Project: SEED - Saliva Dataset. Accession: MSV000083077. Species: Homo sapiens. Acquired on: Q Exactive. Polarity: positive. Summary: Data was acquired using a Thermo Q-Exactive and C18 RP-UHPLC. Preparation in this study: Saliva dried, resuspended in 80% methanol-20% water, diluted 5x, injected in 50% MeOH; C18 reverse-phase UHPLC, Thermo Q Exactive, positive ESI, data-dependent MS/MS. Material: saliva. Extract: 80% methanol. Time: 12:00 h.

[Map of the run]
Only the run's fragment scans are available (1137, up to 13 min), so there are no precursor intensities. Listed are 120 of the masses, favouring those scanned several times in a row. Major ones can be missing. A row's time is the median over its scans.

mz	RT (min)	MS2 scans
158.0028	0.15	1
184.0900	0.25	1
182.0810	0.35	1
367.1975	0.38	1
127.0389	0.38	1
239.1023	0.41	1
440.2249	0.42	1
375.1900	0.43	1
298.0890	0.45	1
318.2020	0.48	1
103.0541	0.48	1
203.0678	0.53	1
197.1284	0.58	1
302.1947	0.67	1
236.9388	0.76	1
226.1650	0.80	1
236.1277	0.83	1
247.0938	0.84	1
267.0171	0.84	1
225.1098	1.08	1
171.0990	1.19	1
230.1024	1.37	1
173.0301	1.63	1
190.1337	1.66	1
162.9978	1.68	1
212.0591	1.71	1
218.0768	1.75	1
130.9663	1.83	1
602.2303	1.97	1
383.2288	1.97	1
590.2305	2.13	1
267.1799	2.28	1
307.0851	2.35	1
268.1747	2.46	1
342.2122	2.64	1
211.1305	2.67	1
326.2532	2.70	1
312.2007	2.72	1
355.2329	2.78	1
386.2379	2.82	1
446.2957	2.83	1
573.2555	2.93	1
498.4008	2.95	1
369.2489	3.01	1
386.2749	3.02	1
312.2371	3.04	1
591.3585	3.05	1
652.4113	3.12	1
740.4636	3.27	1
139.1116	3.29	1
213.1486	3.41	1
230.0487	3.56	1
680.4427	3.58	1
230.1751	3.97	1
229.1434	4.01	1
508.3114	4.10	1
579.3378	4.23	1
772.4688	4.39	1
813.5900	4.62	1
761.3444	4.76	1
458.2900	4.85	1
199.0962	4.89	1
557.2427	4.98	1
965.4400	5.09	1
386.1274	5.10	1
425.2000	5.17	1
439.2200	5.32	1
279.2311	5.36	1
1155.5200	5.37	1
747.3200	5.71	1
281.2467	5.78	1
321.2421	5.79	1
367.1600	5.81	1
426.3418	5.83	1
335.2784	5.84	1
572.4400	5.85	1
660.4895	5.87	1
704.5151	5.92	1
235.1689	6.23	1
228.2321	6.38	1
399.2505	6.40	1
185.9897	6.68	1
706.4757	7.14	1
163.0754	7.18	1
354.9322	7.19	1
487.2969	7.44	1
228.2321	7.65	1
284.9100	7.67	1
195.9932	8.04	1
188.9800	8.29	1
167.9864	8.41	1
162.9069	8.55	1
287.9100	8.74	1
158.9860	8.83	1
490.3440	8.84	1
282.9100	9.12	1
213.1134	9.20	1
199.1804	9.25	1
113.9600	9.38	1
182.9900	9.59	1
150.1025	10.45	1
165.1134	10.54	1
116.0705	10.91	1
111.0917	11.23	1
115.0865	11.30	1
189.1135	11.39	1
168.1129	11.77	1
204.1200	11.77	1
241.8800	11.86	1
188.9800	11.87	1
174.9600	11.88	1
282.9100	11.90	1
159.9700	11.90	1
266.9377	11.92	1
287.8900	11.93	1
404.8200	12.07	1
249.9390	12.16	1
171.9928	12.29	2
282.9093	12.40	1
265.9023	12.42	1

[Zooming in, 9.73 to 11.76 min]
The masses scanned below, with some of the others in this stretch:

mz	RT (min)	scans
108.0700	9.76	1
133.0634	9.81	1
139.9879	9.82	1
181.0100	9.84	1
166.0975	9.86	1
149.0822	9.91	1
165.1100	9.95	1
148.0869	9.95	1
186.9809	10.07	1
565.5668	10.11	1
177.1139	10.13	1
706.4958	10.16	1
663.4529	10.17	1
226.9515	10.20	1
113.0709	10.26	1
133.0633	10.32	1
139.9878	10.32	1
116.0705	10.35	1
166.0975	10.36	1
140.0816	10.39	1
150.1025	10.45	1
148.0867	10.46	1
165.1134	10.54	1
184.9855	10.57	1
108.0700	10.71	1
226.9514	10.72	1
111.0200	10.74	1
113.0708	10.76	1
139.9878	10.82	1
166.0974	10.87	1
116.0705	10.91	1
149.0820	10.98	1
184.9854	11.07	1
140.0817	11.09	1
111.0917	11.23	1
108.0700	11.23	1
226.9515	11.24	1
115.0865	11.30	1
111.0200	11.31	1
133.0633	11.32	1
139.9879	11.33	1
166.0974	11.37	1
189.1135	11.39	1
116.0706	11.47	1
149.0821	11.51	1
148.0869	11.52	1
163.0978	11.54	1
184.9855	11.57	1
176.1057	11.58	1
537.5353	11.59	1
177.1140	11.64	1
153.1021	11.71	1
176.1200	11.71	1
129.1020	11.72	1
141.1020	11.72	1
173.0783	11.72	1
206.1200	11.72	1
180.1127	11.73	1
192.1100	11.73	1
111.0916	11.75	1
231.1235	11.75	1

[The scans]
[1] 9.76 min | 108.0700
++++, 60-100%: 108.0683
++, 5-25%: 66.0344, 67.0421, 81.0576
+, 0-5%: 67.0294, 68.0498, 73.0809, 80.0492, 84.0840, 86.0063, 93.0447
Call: Small ions: 93.0447 C5H5N2+, 68.0498 C4H6N+, 67.0294 C3H3N2+, 66.0344 C4H4N+. No confident formula. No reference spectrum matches.

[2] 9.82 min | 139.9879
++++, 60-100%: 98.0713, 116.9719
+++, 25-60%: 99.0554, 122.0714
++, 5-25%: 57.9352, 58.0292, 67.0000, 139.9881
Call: Likely inorganic or metal-containing ion. This scan alone may not settle the call.

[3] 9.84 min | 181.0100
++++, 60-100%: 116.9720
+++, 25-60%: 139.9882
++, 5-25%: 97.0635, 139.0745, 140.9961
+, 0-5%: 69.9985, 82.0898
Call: Likely inorganic or metal-containing ion. This scan alone may not settle the call.

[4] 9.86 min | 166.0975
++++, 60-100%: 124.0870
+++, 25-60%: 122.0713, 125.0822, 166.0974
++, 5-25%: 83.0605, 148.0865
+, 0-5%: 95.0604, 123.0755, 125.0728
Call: C8H12N3O+; most likely C8H11N3O as [M+H]+. No structure assigned.
Fragment ions: 83.0605 = C4H7N2+ (loss of C4H5NO); 122.0713 = C6H8N3+ (loss of C2H4O); 124.0870 = C6H10N3+ (loss of C2H2O); 148.0865 = C8H10N3+ (loss of H2O); 166.0974 = C8H12N3O+ precursor
Possible structures for C8H11N3O [M+H]+ (probability): 5% N-[(2-methylpyrimidin-4-yl)methyl]acetamide, CC(=O)NCc1ccnc(C)n1; 5% CC(=O)Cc1cnc(C)nc1N (in silico); 3% Cc1ncc(CCC=O)c(N)n1 (in silico); 87% none of these

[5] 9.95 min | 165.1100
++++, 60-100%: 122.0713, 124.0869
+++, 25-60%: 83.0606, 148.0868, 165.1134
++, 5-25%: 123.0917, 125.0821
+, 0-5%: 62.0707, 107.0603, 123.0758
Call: Small ions: 83.0606 C4H7N2+. No confident formula. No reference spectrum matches.

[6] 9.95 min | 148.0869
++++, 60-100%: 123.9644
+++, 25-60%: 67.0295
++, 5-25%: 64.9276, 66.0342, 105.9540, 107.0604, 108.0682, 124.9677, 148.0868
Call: Ion formula probably C8H10N3+. Much of the strong signal is not assigned to this ion.

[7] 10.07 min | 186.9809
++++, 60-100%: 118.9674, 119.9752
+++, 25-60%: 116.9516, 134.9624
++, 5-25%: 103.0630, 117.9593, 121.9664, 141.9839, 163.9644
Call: Likely inorganic or metal-containing ion.

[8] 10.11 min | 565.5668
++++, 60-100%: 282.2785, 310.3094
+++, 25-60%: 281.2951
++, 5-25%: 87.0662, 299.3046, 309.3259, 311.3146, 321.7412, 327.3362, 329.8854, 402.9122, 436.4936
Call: [M+H]+ of C36H72N2O2; probably N-[2-(hexadecanoylamino)ethyl]octadecanamide, CCCCCCCCCCCCCCCCCC(=O)NCCNC(=O)CCCCCCCCCCCCCCC or a near isomer.
Fragment ions: 281.2951 = C18H37N2+; 282.2785 = C18H36NO+; 299.3046 = C18H39N2O+; 309.3259 = C20H41N2+; 310.3094 = C20H40NO+; 327.3362 = C20H43N2O+

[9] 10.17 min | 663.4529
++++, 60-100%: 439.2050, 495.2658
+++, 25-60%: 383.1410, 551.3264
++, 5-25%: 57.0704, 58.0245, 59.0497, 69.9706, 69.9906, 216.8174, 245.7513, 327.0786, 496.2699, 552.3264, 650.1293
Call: Likely Tris(2,4-di-tert-butylphenyl)phosphate, CC(C)(C)c1ccc(OP(=O)(Oc2ccc(C(C)(C)C)cc2C(C)(C)C)Oc2ccc(C(C)(C)C)cc2C(C)(C)C)c(C(C)(C)C)c1 (C42H63O4P, [M+H]+). Likely class: Organic phosphoric acids and derivatives.
Fragment ions: 57.0704 = C4H9+ (piece *C(C)(C)C); 59.0497 = C3H7O+; 327.0786 = C18H16O4P+; 383.1410 = C22H24O4P+; 495.2658 = C30H40O4P+ (loss of C12H24); 551.3264 = C34H48O4P+ (loss of C8H16)
Possible structures for C42H63O4P [M+H]+ (probability): 80% Tris(2,4-di-tert-butylphenyl)phosphate, CC(C)(C)c1ccc(OP(=O)(Oc2ccc(C(C)(C)C)cc2C(C)(C)C)Oc2ccc(C(C)(C)C)cc2C(C)(C)C)c(C(C)(C)C)c1; 20% none of these

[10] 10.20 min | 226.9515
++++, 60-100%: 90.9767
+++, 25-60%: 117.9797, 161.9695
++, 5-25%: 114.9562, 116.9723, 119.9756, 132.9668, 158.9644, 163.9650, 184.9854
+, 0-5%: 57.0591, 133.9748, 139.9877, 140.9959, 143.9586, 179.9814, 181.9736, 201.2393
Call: Likely salt cluster ion.

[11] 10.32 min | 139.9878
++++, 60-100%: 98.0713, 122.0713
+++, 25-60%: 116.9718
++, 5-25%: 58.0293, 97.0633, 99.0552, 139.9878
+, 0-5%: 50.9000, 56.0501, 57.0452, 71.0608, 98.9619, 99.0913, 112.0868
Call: Likely inorganic or metal-containing ion. This scan alone may not settle the call.

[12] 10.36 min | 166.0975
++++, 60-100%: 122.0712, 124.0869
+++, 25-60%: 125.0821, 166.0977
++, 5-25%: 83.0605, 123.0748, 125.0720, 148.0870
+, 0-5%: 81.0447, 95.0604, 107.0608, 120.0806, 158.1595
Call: C8H12N3O+; most likely C8H11N3O as [M+H]+. No structure assigned.
Fragment ions: 81.0447 = C4H5N2+ (loss of C4H7NO); 83.0605 = C4H7N2+ (loss of C4H5NO); 95.0604 = C5H7N2+ (loss of C3H5NO); 107.0608 = C6H7N2+ (loss of C2H5NO); 122.0712 = C6H8N3+ (loss of C2H4O); 124.0869 = C6H10N3+ (loss of C2H2O); 148.0870 = C8H10N3+ (loss of H2O); 166.0977 = C8H12N3O+ precursor
Possible structures for C8H11N3O [M+H]+ (probability): 5% N-[(2-methylpyrimidin-4-yl)methyl]acetamide, CC(=O)NCc1ccnc(C)n1; 5% CC(=O)Cc1cnc(C)nc1N (in silico); 3% Cc1ncc(CCC=O)c(N)n1 (in silico); 87% none of these

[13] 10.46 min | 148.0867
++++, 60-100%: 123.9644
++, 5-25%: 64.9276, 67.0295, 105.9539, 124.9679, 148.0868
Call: Ion formula probably C8H10N3+. Much of the strong signal is not assigned to this ion.

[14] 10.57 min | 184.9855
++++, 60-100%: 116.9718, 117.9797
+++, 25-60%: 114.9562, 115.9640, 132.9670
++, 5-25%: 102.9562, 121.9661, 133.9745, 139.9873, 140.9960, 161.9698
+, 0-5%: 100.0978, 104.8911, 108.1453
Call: Likely inorganic or metal-containing ion.

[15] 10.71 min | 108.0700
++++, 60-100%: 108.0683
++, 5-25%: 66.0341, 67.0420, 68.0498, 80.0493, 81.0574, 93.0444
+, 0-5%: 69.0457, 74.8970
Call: Small ions: 80.0493 C5H6N+, 68.0498 C4H6N+, 66.0341 C4H4N+. No confident formula. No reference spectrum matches.

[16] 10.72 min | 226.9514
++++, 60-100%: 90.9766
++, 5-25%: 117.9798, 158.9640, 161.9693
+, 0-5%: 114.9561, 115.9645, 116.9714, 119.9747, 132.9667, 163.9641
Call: Likely salt cluster ion.

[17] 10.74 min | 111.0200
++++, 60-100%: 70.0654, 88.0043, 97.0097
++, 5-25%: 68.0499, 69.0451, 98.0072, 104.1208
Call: No confident formula. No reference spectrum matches.

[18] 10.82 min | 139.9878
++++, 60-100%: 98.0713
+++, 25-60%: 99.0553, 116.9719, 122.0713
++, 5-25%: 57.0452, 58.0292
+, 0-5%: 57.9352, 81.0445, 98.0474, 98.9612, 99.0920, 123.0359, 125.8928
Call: Likely inorganic or metal-containing ion. This scan alone may not settle the call.

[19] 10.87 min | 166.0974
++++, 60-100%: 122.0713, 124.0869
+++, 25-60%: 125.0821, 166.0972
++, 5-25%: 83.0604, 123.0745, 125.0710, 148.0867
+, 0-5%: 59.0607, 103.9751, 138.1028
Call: C8H12N3O+; most likely C8H11N3O as [M+H]+. No structure assigned.
Fragment ions: 83.0604 = C4H7N2+ (loss of C4H5NO); 122.0713 = C6H8N3+ (loss of C2H4O); 124.0869 = C6H10N3+ (loss of C2H2O); 125.0710 = C6H9N2O+ (loss of C2H3N); 148.0867 = C8H10N3+ (loss of H2O); 166.0972 = C8H12N3O+ precursor
Possible structures for C8H11N3O [M+H]+ (probability): 5% N-[(2-methylpyrimidin-4-yl)methyl]acetamide, CC(=O)NCc1ccnc(C)n1; 5% CC(=O)Cc1cnc(C)nc1N (in silico); 3% Cc1ncc(CCC=O)c(N)n1 (in silico); 87% none of these

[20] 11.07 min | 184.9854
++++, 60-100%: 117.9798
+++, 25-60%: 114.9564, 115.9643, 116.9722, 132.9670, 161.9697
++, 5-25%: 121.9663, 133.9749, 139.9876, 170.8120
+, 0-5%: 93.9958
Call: Likely inorganic or metal-containing ion.

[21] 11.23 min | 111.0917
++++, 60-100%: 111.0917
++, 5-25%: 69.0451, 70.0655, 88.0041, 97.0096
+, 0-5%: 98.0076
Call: Ion formula C6H11N2+; adduct and structure open.

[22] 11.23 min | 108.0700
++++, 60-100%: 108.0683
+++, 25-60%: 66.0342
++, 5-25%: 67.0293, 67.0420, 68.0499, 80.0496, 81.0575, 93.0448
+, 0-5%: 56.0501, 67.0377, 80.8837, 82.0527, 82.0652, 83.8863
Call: Small ions: 93.0448 C5H5N2+, 80.0496 C5H6N+, 68.0499 C4H6N+, 67.0293 C3H3N2+, 66.0342 C4H4N+. No confident formula. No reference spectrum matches.

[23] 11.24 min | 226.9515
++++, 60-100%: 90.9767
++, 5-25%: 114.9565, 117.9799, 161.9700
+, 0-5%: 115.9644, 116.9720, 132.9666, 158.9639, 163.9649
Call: Likely salt cluster ion.

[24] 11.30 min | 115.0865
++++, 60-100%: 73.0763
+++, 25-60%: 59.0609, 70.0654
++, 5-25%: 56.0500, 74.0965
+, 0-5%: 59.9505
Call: C5H11N2O+; most likely C5H10N2O as [M+H]+. No structure assigned.
Fragment ions: 56.0500 = C3H6N+ (loss of C2H5NO); 59.0609 = C2H7N2+ (loss of C3H4O); 70.0654 = C4H8N+ (loss of CH3NO); 73.0763 = C3H9N2+ (loss of C2H2O)
Possible structures for C5H10N2O [M+H]+ (probability): 10% N-ethanimidoyl-N-methylacetamide, CC(=N)N(C)C(C)=O; 90% none of these

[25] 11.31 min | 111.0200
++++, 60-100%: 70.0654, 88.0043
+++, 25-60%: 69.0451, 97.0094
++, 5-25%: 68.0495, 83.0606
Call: No confident formula. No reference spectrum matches.

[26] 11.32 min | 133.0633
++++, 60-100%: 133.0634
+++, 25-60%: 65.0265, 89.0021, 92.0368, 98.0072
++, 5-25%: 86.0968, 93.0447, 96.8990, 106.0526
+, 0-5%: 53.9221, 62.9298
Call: Mass differences fit HCN to 106.0526. Small ions: 93.0447 C5H5N2+. No confident formula. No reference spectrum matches.

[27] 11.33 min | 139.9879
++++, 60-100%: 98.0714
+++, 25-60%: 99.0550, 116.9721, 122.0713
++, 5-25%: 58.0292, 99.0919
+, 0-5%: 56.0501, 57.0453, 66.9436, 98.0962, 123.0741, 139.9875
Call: Likely inorganic or metal-containing ion. This scan alone may not settle the call.

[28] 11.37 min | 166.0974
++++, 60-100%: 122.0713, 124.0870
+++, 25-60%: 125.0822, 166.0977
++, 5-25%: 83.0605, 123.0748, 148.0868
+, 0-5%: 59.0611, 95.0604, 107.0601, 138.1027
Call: C8H12N3O+; most likely C8H11N3O as [M+H]+. No structure assigned.
Fragment ions: 83.0605 = C4H7N2+ (loss of C4H5NO); 107.0601 = C6H7N2+ (loss of C2H5NO); 122.0713 = C6H8N3+ (loss of C2H4O); 124.0870 = C6H10N3+ (loss of C2H2O); 148.0868 = C8H10N3+ (loss of H2O); 166.0977 = C8H12N3O+ precursor
Possible structures for C8H11N3O [M+H]+ (probability): 5% N-[(2-methylpyrimidin-4-yl)methyl]acetamide, CC(=O)NCc1ccnc(C)n1; 5% CC(=O)Cc1cnc(C)nc1N (in silico); 3% Cc1ncc(CCC=O)c(N)n1 (in silico); 87% none of these

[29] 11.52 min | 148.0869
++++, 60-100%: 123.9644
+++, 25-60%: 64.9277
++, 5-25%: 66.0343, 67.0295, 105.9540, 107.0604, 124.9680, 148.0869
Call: Ion formula probably C8H10N3+. Much of the strong signal is not assigned to this ion.

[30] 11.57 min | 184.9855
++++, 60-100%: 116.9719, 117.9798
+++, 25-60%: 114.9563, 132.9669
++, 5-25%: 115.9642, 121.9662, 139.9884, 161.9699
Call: Likely inorganic or metal-containing ion.

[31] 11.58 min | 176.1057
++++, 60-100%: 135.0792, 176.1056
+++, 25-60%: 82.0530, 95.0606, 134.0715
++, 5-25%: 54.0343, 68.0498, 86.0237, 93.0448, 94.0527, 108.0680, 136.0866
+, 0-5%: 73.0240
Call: Small ions: 136.0866 C7H10N3+, 134.0715 C7H8N3+, 68.0498 C4H6N+, 54.0343 C3H4N+. No confident formula. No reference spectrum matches.

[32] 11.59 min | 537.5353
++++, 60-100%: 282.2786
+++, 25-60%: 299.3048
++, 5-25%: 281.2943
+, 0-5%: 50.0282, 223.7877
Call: [M+H]+ of C34H68N2O2; probably N-[2-(hexadecanoylamino)ethyl]hexadecanamide, CCCCCCCCCCCCCCCC(=O)NCCNC(=O)CCCCCCCCCCCCCCC or a near isomer.
Fragment ions: 281.2943 = C18H37N2+; 282.2786 = C18H36NO+; 299.3048 = C18H39N2O+

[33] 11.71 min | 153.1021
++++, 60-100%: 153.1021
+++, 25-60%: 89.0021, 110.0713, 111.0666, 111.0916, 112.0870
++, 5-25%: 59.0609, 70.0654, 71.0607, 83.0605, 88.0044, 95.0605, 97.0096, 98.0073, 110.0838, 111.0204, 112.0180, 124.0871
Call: Ion formula probably C8H13N2O+.

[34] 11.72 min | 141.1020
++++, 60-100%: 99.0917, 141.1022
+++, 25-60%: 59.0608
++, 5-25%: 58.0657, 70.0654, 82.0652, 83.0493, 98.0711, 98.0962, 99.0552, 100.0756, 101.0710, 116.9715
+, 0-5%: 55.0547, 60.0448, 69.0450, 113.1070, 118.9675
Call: C7H13N2O+; most likely C7H12N2O as [M+H]+. No structure assigned.
Fragment ions: 55.0547 = C4H7+ (loss of C3H6N2O); 58.0657 = C3H8N+ (loss of C4H5NO); 59.0608 = C2H7N2+ (loss of C5H6O); 60.0448 = C2H6NO+ (loss of C5H7N); 70.0654 = C4H8N+ (loss of C3H5NO); 82.0652 = C5H8N+ (loss of C2H5NO); 83.0493 = C5H7O+ (loss of C2H6N2); 98.0962 = C6H12N+ (loss of HNCO); 99.0552 = C4H7N2O+ (loss of C3H6); 99.0917 = C5H11N2+ (loss of C2H2O); 100.0756 = C5H10NO+ (loss of C2H3N); 101.0710 = C4H9N2O+ (loss of C3H4); 141.1022 = C7H13N2O+ precursor

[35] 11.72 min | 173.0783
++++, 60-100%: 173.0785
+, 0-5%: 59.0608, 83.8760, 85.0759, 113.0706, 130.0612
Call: Ion formula C6H14NaO4+; adduct and structure open. This ion alone may not settle the call.

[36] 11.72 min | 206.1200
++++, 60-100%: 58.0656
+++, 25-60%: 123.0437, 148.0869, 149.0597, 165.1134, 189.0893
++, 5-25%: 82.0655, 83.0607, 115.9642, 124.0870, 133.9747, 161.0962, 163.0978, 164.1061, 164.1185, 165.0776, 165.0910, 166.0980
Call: Small ions: 58.0656 C3H8N+. No confident formula. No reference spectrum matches.

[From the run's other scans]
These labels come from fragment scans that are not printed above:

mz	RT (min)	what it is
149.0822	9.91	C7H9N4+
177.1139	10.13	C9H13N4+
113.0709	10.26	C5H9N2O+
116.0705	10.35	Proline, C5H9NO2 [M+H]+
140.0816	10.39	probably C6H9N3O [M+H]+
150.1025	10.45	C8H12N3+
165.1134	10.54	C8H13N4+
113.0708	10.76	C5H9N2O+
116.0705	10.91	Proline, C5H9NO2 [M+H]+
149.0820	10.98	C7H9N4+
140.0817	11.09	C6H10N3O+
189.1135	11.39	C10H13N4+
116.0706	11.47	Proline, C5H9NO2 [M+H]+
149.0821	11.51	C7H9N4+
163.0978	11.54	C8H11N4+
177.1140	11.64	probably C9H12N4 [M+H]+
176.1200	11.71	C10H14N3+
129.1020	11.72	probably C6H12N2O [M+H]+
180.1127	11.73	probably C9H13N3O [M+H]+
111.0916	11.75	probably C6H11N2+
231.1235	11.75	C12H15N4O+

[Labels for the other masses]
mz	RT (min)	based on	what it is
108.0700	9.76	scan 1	unassigned
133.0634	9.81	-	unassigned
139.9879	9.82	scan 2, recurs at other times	probably an inorganic or metal-containing ion (perhaps background, or a peak's tail)
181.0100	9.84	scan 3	probably an inorganic or metal-containing ion
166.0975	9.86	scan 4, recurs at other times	probably C8H11N3O [M+H]+ (perhaps background, or a peak's tail)
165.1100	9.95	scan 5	unassigned
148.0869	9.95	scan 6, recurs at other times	tentatively C8H10N3+ (the spectrum may be mixed) (perhaps background, or a peak's tail)
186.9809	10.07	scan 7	probably an inorganic or metal-containing ion
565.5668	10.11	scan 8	likely N-[2-(hexadecanoylamino)ethyl]octadecanamide or an isomer, C36H72N2O2 [M+H]+, usually a lab contaminant
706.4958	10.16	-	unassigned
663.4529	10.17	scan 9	likely Tris(2,4-di-tert-butylphenyl)phosphate, C42H63O4P [M+H]+, usually a lab contaminant
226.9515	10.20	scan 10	probably a salt cluster ion
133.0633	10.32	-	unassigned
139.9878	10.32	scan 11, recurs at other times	probably an inorganic or metal-containing ion (perhaps background, or a peak's tail)
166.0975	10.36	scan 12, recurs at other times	probably C8H11N3O [M+H]+ (perhaps background, or a peak's tail)
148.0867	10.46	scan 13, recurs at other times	tentatively C8H10N3+ (the spectrum may be mixed) (perhaps background, or a peak's tail)
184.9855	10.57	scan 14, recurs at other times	probably an inorganic or metal-containing ion (perhaps background, or a peak's tail)
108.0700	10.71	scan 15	unassigned
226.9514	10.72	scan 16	probably a salt cluster ion
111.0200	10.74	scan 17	unassigned
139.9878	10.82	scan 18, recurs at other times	probably an inorganic or metal-containing ion (perhaps background, or a peak's tail)
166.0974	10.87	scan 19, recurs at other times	probably C8H11N3O [M+H]+ (perhaps background, or a peak's tail)
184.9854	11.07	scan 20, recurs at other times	probably an inorganic or metal-containing ion (perhaps background, or a peak's tail)
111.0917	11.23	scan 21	probably C6H11N2+
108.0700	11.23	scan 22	unassigned
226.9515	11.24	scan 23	probably a salt cluster ion
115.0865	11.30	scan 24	probably C5H10N2O [M+H]+
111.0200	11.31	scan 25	unassigned
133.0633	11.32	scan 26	unassigned
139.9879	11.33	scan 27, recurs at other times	probably an inorganic or metal-containing ion (perhaps background, or a peak's tail)
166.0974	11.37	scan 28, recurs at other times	probably C8H11N3O [M+H]+ (perhaps background, or a peak's tail)
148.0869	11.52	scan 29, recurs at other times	tentatively C8H10N3+ (the spectrum may be mixed) (perhaps background, or a peak's tail)
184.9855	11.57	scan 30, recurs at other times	probably an inorganic or metal-containing ion (perhaps background, or a peak's tail)
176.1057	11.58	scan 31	unassigned
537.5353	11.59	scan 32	likely N-[2-(hexadecanoylamino)ethyl]hexadecanamide or an isomer, C34H68N2O2 [M+H]+, usually a lab contaminant
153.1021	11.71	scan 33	tentatively C8H13N2O+
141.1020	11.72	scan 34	probably C7H12N2O [M+H]+
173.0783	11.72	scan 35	probably C6H14NaO4+
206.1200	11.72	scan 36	unassigned
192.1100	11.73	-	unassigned